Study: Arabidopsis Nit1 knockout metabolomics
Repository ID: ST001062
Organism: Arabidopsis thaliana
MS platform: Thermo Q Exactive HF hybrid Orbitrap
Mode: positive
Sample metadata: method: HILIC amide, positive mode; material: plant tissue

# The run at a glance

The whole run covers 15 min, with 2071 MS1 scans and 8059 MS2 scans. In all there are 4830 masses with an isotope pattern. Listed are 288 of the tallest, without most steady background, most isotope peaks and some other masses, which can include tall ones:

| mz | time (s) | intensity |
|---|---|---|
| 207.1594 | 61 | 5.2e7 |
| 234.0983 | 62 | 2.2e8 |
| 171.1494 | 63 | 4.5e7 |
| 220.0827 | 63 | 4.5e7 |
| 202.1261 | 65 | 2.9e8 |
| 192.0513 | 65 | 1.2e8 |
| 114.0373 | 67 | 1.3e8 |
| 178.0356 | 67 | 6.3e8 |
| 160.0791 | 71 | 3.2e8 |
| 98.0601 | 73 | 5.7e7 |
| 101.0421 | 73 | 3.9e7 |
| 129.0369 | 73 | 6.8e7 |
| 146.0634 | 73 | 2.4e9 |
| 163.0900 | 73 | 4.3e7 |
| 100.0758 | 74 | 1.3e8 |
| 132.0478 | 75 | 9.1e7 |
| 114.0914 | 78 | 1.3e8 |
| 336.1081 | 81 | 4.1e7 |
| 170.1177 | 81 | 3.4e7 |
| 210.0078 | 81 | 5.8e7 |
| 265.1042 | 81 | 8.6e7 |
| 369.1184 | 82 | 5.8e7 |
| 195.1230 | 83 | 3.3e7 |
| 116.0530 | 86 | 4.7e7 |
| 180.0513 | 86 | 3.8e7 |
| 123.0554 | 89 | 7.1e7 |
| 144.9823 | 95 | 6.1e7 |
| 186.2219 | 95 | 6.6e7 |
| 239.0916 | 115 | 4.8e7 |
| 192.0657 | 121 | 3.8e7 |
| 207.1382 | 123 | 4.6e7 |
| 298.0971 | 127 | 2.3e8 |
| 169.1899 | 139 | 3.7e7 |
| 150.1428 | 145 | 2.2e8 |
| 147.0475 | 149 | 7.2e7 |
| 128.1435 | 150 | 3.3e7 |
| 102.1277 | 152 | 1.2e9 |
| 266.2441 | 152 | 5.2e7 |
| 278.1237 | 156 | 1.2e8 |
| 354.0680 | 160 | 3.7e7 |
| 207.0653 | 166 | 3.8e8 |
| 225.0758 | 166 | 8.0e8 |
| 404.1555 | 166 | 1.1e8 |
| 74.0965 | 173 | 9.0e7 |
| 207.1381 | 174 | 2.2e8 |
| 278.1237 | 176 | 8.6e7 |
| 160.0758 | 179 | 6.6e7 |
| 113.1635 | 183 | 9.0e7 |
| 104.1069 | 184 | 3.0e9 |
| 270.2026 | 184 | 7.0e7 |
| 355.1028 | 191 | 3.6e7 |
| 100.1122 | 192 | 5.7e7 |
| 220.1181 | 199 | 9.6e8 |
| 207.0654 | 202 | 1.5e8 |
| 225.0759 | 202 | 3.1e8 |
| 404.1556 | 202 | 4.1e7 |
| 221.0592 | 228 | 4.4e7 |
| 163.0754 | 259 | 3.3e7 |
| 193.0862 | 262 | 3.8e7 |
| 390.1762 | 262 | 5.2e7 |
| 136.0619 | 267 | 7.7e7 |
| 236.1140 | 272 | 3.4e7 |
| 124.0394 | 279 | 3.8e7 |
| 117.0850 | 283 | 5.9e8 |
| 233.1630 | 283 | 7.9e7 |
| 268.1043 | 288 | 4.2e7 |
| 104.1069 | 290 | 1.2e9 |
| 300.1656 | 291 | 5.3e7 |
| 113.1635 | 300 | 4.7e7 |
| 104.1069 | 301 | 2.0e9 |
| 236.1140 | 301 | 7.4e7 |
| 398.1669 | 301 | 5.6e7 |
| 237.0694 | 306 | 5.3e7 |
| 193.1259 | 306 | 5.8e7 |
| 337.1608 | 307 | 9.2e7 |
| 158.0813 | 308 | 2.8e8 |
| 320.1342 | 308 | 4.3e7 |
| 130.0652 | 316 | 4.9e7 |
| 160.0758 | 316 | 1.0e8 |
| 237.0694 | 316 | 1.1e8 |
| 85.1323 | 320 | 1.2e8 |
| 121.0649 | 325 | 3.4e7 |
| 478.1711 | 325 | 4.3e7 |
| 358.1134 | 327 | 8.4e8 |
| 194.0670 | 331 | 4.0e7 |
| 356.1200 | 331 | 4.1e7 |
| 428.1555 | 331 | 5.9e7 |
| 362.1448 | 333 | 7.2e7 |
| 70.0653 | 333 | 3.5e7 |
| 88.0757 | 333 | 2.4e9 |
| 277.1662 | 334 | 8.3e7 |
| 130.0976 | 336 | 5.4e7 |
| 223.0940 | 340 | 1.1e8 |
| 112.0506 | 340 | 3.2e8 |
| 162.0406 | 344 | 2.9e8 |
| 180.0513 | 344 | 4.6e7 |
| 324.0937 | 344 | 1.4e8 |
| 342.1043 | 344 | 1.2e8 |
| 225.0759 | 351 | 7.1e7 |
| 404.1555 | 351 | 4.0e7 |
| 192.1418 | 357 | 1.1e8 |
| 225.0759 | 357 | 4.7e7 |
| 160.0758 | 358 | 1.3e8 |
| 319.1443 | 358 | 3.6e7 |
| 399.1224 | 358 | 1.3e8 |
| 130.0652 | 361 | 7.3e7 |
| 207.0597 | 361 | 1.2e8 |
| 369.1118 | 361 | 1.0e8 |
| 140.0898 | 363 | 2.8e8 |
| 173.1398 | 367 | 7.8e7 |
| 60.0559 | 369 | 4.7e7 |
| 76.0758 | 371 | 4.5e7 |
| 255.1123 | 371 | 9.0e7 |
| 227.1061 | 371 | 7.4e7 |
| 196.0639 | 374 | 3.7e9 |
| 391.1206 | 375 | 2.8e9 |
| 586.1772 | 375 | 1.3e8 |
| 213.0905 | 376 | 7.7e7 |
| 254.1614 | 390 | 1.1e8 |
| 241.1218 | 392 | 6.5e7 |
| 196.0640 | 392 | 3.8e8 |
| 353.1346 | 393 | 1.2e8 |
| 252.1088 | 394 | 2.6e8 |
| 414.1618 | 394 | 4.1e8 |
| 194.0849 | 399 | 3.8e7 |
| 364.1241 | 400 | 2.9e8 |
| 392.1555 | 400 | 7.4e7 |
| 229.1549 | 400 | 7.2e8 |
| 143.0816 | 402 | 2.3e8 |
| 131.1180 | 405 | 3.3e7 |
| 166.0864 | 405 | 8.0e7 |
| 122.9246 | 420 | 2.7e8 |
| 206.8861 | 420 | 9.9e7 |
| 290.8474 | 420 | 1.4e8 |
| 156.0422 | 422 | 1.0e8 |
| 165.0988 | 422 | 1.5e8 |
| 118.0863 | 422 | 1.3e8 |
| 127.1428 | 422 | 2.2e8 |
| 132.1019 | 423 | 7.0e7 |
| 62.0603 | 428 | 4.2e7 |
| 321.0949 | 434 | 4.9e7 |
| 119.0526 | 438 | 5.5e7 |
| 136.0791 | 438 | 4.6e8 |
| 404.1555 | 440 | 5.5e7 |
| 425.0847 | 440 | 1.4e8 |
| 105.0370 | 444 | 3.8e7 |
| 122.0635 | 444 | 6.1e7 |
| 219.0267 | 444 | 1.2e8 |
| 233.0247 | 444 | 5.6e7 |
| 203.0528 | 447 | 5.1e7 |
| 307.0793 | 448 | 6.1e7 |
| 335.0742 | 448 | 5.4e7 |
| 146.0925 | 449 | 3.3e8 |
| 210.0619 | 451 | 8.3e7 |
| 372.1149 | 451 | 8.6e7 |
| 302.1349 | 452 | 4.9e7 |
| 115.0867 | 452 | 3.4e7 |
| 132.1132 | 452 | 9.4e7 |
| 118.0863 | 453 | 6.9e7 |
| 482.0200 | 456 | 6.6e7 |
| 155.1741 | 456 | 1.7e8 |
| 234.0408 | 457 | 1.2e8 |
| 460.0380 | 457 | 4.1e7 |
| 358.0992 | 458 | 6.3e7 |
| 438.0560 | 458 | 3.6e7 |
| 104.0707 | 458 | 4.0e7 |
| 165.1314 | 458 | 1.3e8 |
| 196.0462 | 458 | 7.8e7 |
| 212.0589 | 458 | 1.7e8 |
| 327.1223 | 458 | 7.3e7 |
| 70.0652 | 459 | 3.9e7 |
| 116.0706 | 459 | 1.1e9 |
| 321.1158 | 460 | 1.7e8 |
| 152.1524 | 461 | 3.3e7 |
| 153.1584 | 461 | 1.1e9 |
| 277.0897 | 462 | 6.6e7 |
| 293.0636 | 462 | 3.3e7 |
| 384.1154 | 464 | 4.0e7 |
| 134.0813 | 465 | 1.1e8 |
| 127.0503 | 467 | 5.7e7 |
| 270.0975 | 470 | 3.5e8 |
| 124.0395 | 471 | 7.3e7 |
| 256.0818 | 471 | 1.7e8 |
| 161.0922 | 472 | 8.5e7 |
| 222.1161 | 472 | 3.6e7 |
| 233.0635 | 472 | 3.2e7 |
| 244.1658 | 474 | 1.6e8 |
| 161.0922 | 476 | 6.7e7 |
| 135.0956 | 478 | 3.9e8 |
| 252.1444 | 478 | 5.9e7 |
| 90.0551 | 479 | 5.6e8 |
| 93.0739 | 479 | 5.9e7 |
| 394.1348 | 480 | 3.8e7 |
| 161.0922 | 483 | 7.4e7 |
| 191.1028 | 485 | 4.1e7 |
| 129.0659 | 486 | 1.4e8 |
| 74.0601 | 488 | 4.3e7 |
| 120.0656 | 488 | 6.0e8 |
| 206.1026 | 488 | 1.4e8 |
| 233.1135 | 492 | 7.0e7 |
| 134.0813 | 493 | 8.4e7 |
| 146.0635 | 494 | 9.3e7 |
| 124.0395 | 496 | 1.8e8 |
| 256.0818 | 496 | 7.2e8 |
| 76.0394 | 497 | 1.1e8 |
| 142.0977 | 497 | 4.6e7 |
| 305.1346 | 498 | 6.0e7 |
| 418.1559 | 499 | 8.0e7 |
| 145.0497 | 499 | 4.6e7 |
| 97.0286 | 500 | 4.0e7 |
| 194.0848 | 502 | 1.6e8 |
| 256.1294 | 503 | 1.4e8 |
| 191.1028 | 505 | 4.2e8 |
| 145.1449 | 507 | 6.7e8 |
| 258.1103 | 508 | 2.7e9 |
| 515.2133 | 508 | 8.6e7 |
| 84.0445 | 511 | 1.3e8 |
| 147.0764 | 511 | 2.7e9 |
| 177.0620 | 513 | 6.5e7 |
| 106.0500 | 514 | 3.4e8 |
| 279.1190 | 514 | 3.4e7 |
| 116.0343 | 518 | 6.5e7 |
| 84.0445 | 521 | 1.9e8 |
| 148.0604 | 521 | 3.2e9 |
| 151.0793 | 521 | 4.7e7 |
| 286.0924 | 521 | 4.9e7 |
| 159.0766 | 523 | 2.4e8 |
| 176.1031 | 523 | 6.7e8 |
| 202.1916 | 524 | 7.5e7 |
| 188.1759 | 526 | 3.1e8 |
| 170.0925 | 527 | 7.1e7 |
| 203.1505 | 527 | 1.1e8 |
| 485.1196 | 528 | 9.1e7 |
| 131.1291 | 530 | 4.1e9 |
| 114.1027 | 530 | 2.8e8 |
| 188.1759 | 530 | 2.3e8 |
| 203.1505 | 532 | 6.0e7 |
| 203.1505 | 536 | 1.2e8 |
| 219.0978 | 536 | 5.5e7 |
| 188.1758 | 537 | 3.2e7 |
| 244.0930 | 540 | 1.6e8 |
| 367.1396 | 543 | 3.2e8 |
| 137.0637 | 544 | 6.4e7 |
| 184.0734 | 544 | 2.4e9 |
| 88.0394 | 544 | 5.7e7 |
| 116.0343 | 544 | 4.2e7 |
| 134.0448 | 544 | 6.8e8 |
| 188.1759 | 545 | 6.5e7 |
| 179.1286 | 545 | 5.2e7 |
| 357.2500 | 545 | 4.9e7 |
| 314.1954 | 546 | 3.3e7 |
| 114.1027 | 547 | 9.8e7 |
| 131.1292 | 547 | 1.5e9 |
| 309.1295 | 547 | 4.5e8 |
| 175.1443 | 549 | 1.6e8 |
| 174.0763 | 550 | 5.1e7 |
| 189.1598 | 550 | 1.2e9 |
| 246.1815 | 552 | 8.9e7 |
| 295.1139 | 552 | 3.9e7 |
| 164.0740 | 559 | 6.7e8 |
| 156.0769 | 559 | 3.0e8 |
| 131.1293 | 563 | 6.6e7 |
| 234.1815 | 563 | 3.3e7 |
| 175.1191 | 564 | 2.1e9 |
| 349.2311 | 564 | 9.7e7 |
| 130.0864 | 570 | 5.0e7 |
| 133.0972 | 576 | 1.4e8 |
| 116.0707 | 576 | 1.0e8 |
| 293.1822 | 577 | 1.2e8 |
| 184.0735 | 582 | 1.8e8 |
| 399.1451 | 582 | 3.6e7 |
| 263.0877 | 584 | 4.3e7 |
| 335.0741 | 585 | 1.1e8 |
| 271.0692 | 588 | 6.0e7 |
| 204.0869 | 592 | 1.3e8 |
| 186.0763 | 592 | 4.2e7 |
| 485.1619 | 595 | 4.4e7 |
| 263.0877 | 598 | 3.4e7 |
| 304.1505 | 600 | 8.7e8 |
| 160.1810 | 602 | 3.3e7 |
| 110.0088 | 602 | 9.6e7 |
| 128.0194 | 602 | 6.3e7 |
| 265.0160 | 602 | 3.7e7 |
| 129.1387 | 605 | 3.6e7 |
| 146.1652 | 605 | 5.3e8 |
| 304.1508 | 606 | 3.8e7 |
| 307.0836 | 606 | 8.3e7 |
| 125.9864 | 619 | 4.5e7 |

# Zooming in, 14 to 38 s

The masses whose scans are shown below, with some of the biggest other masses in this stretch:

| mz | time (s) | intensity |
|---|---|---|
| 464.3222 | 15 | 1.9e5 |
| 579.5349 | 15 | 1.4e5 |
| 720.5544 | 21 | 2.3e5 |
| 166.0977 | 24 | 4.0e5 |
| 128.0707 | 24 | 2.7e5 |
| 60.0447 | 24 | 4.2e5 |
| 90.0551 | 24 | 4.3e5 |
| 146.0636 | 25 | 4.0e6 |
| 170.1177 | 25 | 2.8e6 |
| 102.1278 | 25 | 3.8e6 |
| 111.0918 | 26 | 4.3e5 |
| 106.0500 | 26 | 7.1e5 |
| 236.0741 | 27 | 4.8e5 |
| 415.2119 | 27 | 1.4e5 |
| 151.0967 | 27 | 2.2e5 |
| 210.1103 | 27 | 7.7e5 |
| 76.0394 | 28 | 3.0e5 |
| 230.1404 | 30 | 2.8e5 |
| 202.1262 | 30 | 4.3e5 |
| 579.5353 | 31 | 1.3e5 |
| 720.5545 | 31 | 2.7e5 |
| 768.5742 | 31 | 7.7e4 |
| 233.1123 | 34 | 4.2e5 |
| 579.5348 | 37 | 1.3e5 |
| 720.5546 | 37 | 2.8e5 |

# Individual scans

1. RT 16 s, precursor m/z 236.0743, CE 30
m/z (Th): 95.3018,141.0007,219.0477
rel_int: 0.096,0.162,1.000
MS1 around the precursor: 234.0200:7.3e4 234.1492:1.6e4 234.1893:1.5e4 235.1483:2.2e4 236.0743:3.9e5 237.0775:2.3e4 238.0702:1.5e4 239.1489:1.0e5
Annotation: Precursor loses NH3 to 219.0477. Assigned product ions: 219.0477 C12H11O2S+, 141.0007 C6H5O2S+. [M+NH4]+ of C12H10O2S: Diphenylsulfone, O=S(=O)(c1ccccc1)c1ccccc1. Class: Benzene and substituted derivatives.
Chance of each structure for C12H10O2S [M+NH4]+:
- 0.95 Diphenylsulfone, O=S(=O)(c1ccccc1)c1ccccc1
- 0.05 not listed

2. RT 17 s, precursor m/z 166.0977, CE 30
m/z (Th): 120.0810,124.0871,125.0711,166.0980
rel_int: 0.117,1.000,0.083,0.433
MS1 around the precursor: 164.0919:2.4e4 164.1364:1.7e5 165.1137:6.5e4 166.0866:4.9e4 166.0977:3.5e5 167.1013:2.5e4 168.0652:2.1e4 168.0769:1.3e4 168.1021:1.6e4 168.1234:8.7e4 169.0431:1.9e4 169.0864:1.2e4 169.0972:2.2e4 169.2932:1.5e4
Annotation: Precursor loses C2H2O to 124.0871. Assigned product ions: 125.0711 C6H9N2O+, 124.0871 C6H10N3+. Ion C8H12N3O+, likely [M+H]+ of C8H11N3O; structure open.

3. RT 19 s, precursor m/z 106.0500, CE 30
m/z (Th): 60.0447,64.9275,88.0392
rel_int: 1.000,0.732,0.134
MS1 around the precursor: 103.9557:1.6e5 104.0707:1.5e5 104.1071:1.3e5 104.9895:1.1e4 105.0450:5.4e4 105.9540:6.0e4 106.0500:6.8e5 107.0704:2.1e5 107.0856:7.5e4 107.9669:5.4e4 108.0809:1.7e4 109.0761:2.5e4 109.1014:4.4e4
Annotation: Precursor loses H2O to 88.0392, CH2O2 to 60.0447. Assigned ions: 88.0392 C3H6NO2+, 60.0447 C2H6NO+. Ion C3H8NO3+, likely [M+H]+ of C3H7NO3; structure open. Class: Carboxylic acids and derivatives.
Chance of each structure for C3H7NO3 [M+H]+:
- 0.41 SERINE, NC(CO)C(=O)O
- 0.59 not listed

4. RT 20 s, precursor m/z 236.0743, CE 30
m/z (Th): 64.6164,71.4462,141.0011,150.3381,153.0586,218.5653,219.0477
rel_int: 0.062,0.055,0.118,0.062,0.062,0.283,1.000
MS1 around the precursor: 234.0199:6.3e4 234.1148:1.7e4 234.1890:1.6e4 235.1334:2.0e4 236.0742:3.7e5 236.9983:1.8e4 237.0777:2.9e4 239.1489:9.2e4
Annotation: Precursor loses NH3 to 219.0477. The ion is C12H14NO2S+.

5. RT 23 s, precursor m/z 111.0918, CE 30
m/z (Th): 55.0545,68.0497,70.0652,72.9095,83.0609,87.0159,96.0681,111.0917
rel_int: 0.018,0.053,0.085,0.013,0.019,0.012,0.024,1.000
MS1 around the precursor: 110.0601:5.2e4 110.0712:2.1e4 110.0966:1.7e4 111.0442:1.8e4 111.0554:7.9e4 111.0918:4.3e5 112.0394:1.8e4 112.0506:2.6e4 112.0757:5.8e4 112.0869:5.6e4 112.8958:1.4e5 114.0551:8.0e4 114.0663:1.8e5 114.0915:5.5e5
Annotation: Assigned ions: 70.0652 C4H8N+, 68.0497 C4H6N+. The ion is C6H11N2+.

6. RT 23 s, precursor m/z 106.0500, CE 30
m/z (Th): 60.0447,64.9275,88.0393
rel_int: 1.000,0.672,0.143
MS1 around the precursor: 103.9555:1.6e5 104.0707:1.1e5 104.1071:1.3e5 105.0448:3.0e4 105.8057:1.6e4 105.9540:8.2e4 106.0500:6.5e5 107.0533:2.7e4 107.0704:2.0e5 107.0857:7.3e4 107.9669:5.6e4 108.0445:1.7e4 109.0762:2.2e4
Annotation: Peaks explained: 88.0393 C3H6NO2+, 60.0447 C2H6NO+. Ion C3H8NO3+, likely [M+H]+ of C3H7NO3; structure open. Class: Carboxylic acids and derivatives.
Chance of each structure for C3H7NO3 [M+H]+:
- 0.41 SERINE, NC(CO)C(=O)O
- 0.59 not listed

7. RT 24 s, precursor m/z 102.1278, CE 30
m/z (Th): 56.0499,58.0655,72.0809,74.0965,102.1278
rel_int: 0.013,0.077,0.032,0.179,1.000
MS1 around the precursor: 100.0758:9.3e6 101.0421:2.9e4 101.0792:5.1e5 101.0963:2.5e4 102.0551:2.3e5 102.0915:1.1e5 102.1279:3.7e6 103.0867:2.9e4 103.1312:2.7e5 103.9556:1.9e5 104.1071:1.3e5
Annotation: Peaks explained: 74.0965 C4H12N+, 72.0809 C4H10N+, 58.0655 C3H8N+. Ion C6H16N+, likely [M+H]+ of C6H15N; structure open. Class: Organonitrogen compounds.
Chance of each structure for C6H15N [M+H]+:
- 0.45 Triethylamine, CCN(CC)CC
- 0.55 not listed

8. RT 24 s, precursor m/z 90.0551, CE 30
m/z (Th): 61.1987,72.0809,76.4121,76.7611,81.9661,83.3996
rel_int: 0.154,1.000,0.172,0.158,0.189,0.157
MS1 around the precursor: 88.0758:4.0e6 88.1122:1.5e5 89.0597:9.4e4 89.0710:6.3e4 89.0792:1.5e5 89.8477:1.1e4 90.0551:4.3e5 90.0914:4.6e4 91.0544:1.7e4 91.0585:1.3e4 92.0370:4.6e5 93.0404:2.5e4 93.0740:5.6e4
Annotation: The ion is C3H8NO2+. A better scan would help confirm this. Some main peaks are unassigned, so the spectrum may be mixed.

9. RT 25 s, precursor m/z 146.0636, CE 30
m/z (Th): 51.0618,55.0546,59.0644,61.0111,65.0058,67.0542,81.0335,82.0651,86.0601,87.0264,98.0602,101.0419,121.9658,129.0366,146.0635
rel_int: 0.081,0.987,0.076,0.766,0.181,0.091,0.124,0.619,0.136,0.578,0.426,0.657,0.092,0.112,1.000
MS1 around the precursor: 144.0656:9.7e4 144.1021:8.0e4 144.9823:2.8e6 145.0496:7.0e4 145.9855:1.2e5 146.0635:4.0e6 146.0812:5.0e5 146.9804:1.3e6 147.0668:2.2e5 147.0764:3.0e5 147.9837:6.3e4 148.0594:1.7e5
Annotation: Assigned product ions: 61.0111 C2H5S+, 55.0546 C4H7+. The ion is C6H12NOS+. Class: Sulfoxides.

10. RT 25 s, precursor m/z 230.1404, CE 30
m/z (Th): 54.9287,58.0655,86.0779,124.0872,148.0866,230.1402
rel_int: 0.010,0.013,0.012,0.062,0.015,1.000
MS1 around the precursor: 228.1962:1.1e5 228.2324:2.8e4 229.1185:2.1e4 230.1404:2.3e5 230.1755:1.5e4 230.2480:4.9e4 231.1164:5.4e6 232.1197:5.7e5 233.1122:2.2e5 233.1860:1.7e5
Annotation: Assigned ions: 148.0866 C8H10N3+, 124.0872 C6H10N3+, 58.0655 C3H8N+. Ion formula probably C12H16N5+.

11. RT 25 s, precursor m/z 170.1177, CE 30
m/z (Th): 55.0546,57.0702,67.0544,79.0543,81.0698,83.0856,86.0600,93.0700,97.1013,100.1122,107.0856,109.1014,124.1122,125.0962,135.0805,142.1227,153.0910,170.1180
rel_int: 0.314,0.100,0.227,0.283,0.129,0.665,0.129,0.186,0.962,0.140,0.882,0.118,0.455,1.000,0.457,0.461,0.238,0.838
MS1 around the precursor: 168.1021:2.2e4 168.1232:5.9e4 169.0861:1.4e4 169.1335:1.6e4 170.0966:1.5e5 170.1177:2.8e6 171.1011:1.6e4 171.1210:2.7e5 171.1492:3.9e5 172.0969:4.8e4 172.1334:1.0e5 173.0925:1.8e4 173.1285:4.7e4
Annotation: Fragment formulas: 142.1227 C8H16NO+, 135.0805 C9H11O+, 125.0962 C8H13O+, 107.0856 C8H11+, 97.1013 C7H13+, 83.0856 C6H11+. The ion is C9H16NO2+.

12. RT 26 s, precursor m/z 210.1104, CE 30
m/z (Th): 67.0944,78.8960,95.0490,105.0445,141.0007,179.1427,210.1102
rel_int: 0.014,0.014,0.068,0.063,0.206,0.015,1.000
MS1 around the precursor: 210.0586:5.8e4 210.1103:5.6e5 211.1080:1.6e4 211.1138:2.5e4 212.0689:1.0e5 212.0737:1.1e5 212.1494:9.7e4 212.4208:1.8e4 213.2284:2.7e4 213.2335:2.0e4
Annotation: Ion formula probably C9H17NNaO3+. This ion alone may not settle the call.

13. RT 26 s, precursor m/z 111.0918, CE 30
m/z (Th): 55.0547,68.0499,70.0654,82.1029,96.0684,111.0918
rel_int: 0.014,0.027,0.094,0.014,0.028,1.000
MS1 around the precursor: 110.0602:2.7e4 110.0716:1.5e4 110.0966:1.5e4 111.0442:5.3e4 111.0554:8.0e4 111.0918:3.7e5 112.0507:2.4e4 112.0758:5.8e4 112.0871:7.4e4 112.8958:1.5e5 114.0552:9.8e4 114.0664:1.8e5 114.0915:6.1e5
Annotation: Fragment formulas: 70.0654 C4H8N+, 68.0499 C4H6N+, 55.0547 C4H7+. The ion is C6H11N2+.

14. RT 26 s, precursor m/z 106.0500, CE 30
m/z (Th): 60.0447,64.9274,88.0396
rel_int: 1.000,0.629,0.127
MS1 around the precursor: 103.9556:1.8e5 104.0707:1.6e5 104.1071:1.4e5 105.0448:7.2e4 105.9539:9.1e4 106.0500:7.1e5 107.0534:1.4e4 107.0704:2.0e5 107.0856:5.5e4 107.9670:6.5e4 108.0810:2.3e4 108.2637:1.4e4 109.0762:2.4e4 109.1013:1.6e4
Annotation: Fragments: 88.0396 C3H6NO2+, 60.0447 C2H6NO+. Ion C3H8NO3+, likely [M+H]+ of C3H7NO3; structure open. Class: Carboxylic acids and derivatives.
Chance of each structure for C3H7NO3 [M+H]+:
- 0.41 SERINE, NC(CO)C(=O)O
- 0.59 not listed

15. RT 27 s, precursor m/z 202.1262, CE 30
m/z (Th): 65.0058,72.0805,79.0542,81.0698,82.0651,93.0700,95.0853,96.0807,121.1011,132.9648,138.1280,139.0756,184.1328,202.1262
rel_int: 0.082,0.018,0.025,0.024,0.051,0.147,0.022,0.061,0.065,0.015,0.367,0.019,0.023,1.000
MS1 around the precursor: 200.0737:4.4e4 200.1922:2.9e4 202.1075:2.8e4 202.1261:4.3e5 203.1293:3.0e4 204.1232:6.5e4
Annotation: Peaks explained: 138.1280 C9H16N+, 121.1011 C9H13+, 96.0807 C6H10N+, 93.0700 C7H9+. Neutral formula C10H19NOS ([M+H]+); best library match 9-methanesulfinylnonanenitrile, SMILES CS(=O)CCCCCCCCC#N. Compound class: Sulfoxides.

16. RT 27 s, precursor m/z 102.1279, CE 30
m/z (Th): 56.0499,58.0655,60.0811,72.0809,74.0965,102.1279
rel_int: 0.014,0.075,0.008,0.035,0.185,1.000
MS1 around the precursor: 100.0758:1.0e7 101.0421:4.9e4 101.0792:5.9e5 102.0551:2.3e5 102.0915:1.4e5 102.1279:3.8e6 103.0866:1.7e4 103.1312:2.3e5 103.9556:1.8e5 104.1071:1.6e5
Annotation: Ion C6H16N+, likely [M+H]+ of C6H15N; structure open. Class: Organonitrogen compounds.
Chance of each structure for C6H15N [M+H]+:
- 0.45 Triethylamine, CCN(CC)CC
- 0.55 not listed

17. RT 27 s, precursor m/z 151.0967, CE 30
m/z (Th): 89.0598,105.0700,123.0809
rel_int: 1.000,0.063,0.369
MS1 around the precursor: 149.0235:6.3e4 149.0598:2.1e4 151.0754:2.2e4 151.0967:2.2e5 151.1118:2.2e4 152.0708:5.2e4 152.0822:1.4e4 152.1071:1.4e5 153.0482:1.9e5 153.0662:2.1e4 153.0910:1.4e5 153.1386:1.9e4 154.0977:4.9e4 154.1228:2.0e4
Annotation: [M+H]+ of C6H14O4; best candidate, uncertain: Triethylene glycol, OCCOCCOCCO. Class: Organooxygen compounds.
Chance of each structure for C6H14O4 [M+H]+:
- 0.67 Triethylene glycol, OCCOCCOCCO
- 0.33 not listed

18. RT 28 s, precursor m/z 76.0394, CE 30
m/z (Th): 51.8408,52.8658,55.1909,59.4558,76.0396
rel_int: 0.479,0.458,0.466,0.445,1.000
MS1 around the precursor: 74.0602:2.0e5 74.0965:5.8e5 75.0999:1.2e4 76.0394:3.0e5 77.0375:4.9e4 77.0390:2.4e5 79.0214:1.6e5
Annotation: Ion formula probably C2H6NO2+. A better scan would help confirm this. Some main peaks are unassigned, so the spectrum may be mixed.

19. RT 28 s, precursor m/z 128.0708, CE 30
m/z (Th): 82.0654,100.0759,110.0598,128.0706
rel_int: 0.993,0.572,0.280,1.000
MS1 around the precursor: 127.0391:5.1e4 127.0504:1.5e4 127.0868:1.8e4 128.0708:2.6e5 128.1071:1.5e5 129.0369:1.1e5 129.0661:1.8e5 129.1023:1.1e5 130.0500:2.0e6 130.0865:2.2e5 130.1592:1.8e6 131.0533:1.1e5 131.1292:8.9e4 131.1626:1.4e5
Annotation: Fragment formulas: 110.0598 C6H8NO+, 100.0759 C5H10NO+, 82.0654 C5H8N+. The ion is C6H10NO2+.

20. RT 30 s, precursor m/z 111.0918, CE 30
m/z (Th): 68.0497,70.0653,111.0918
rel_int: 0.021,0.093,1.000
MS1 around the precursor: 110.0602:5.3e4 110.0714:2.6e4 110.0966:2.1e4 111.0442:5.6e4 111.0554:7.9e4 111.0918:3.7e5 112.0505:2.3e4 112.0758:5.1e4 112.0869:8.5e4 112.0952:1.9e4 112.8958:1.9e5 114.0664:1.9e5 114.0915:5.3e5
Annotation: Assigned ions: 70.0653 C4H8N+, 68.0497 C4H6N+. The ion is C6H11N2+.

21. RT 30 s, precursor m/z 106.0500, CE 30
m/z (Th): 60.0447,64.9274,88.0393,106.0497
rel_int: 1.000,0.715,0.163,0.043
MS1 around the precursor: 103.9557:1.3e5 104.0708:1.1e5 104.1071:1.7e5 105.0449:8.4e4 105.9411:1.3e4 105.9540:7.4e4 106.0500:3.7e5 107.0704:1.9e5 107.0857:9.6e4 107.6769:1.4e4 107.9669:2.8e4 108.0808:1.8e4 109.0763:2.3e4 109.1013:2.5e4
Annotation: Peaks explained: 88.0393 C3H6NO2+, 60.0447 C2H6NO+. Ion C3H8NO3+, likely [M+H]+ of C3H7NO3; structure open. Class: Carboxylic acids and derivatives.
Chance of each structure for C3H7NO3 [M+H]+:
- 0.41 SERINE, NC(CO)C(=O)O
- 0.59 not listed

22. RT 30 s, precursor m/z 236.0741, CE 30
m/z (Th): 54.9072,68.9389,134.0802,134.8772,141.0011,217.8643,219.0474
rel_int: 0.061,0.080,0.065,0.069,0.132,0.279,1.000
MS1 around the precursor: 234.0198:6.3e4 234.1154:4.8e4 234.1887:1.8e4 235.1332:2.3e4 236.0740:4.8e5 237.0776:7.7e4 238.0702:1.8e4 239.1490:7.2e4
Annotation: Precursor loses NH3 to 219.0474. The ion is C12H14NO2S+. A better scan would help confirm this.

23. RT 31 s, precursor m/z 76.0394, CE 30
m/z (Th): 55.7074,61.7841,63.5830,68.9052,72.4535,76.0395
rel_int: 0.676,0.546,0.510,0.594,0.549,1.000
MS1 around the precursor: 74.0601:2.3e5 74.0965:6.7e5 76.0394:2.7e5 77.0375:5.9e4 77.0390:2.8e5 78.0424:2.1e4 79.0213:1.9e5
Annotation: Ion formula probably C2H6NO2+. A better scan would help confirm this. Some main peaks are unassigned, so the spectrum may be mixed.

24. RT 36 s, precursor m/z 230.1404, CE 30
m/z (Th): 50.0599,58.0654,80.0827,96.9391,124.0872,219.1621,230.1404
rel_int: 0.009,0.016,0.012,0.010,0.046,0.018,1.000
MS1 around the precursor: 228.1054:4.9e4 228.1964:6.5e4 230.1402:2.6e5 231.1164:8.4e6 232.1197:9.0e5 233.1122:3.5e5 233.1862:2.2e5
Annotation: Ion formula probably C12H16N5+. A better scan would help confirm this.

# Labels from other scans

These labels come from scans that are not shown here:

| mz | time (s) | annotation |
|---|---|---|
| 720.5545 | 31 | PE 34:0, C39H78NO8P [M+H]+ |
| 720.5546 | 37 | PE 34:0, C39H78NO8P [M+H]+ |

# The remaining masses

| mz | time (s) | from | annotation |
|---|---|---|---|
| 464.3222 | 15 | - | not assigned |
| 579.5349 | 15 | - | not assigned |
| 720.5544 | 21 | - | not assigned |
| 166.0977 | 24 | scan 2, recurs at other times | probably C8H11N3O [M+H]+ (perhaps background, or a peak's tail) |
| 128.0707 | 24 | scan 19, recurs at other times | C6H10NO2+ (perhaps background, or a peak's tail) |
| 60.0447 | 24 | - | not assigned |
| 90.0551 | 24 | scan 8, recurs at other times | probably C3H8NO2+ (the spectrum may be mixed) (perhaps background, or a peak's tail) |
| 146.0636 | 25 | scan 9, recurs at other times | C6H12NOS+ (perhaps background, or a peak's tail) |
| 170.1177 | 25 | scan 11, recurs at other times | C9H16NO2+ (perhaps background, or a peak's tail) |
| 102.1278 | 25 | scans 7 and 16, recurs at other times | probably C6H15N [M+H]+ (perhaps background, or a peak's tail) |
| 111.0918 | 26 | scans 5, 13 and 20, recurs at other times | C6H11N2+ (perhaps background, or a peak's tail) |
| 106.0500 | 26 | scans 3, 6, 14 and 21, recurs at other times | probably C3H7NO3 [M+H]+ (perhaps background, or a peak's tail) |
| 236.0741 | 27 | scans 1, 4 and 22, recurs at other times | Diphenylsulfone, C12H10O2S [M+NH4]+, usually a lab contaminant (perhaps background, or a peak's tail) |
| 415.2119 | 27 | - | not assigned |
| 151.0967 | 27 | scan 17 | tentatively Triethylene glycol, C6H14O4 [M+H]+, usually a lab contaminant |
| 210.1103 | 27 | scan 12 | tentatively C9H17NNaO3+ |
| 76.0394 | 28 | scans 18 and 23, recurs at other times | tentatively C2H6NO2+ (the spectrum may be mixed) (perhaps background, or a peak's tail) |
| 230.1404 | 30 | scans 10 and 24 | tentatively C12H16N5+ |
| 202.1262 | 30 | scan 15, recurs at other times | putatively 9-methanesulfinylnonanenitrile, C10H19NOS [M+H]+ (perhaps background, or a peak's tail) |
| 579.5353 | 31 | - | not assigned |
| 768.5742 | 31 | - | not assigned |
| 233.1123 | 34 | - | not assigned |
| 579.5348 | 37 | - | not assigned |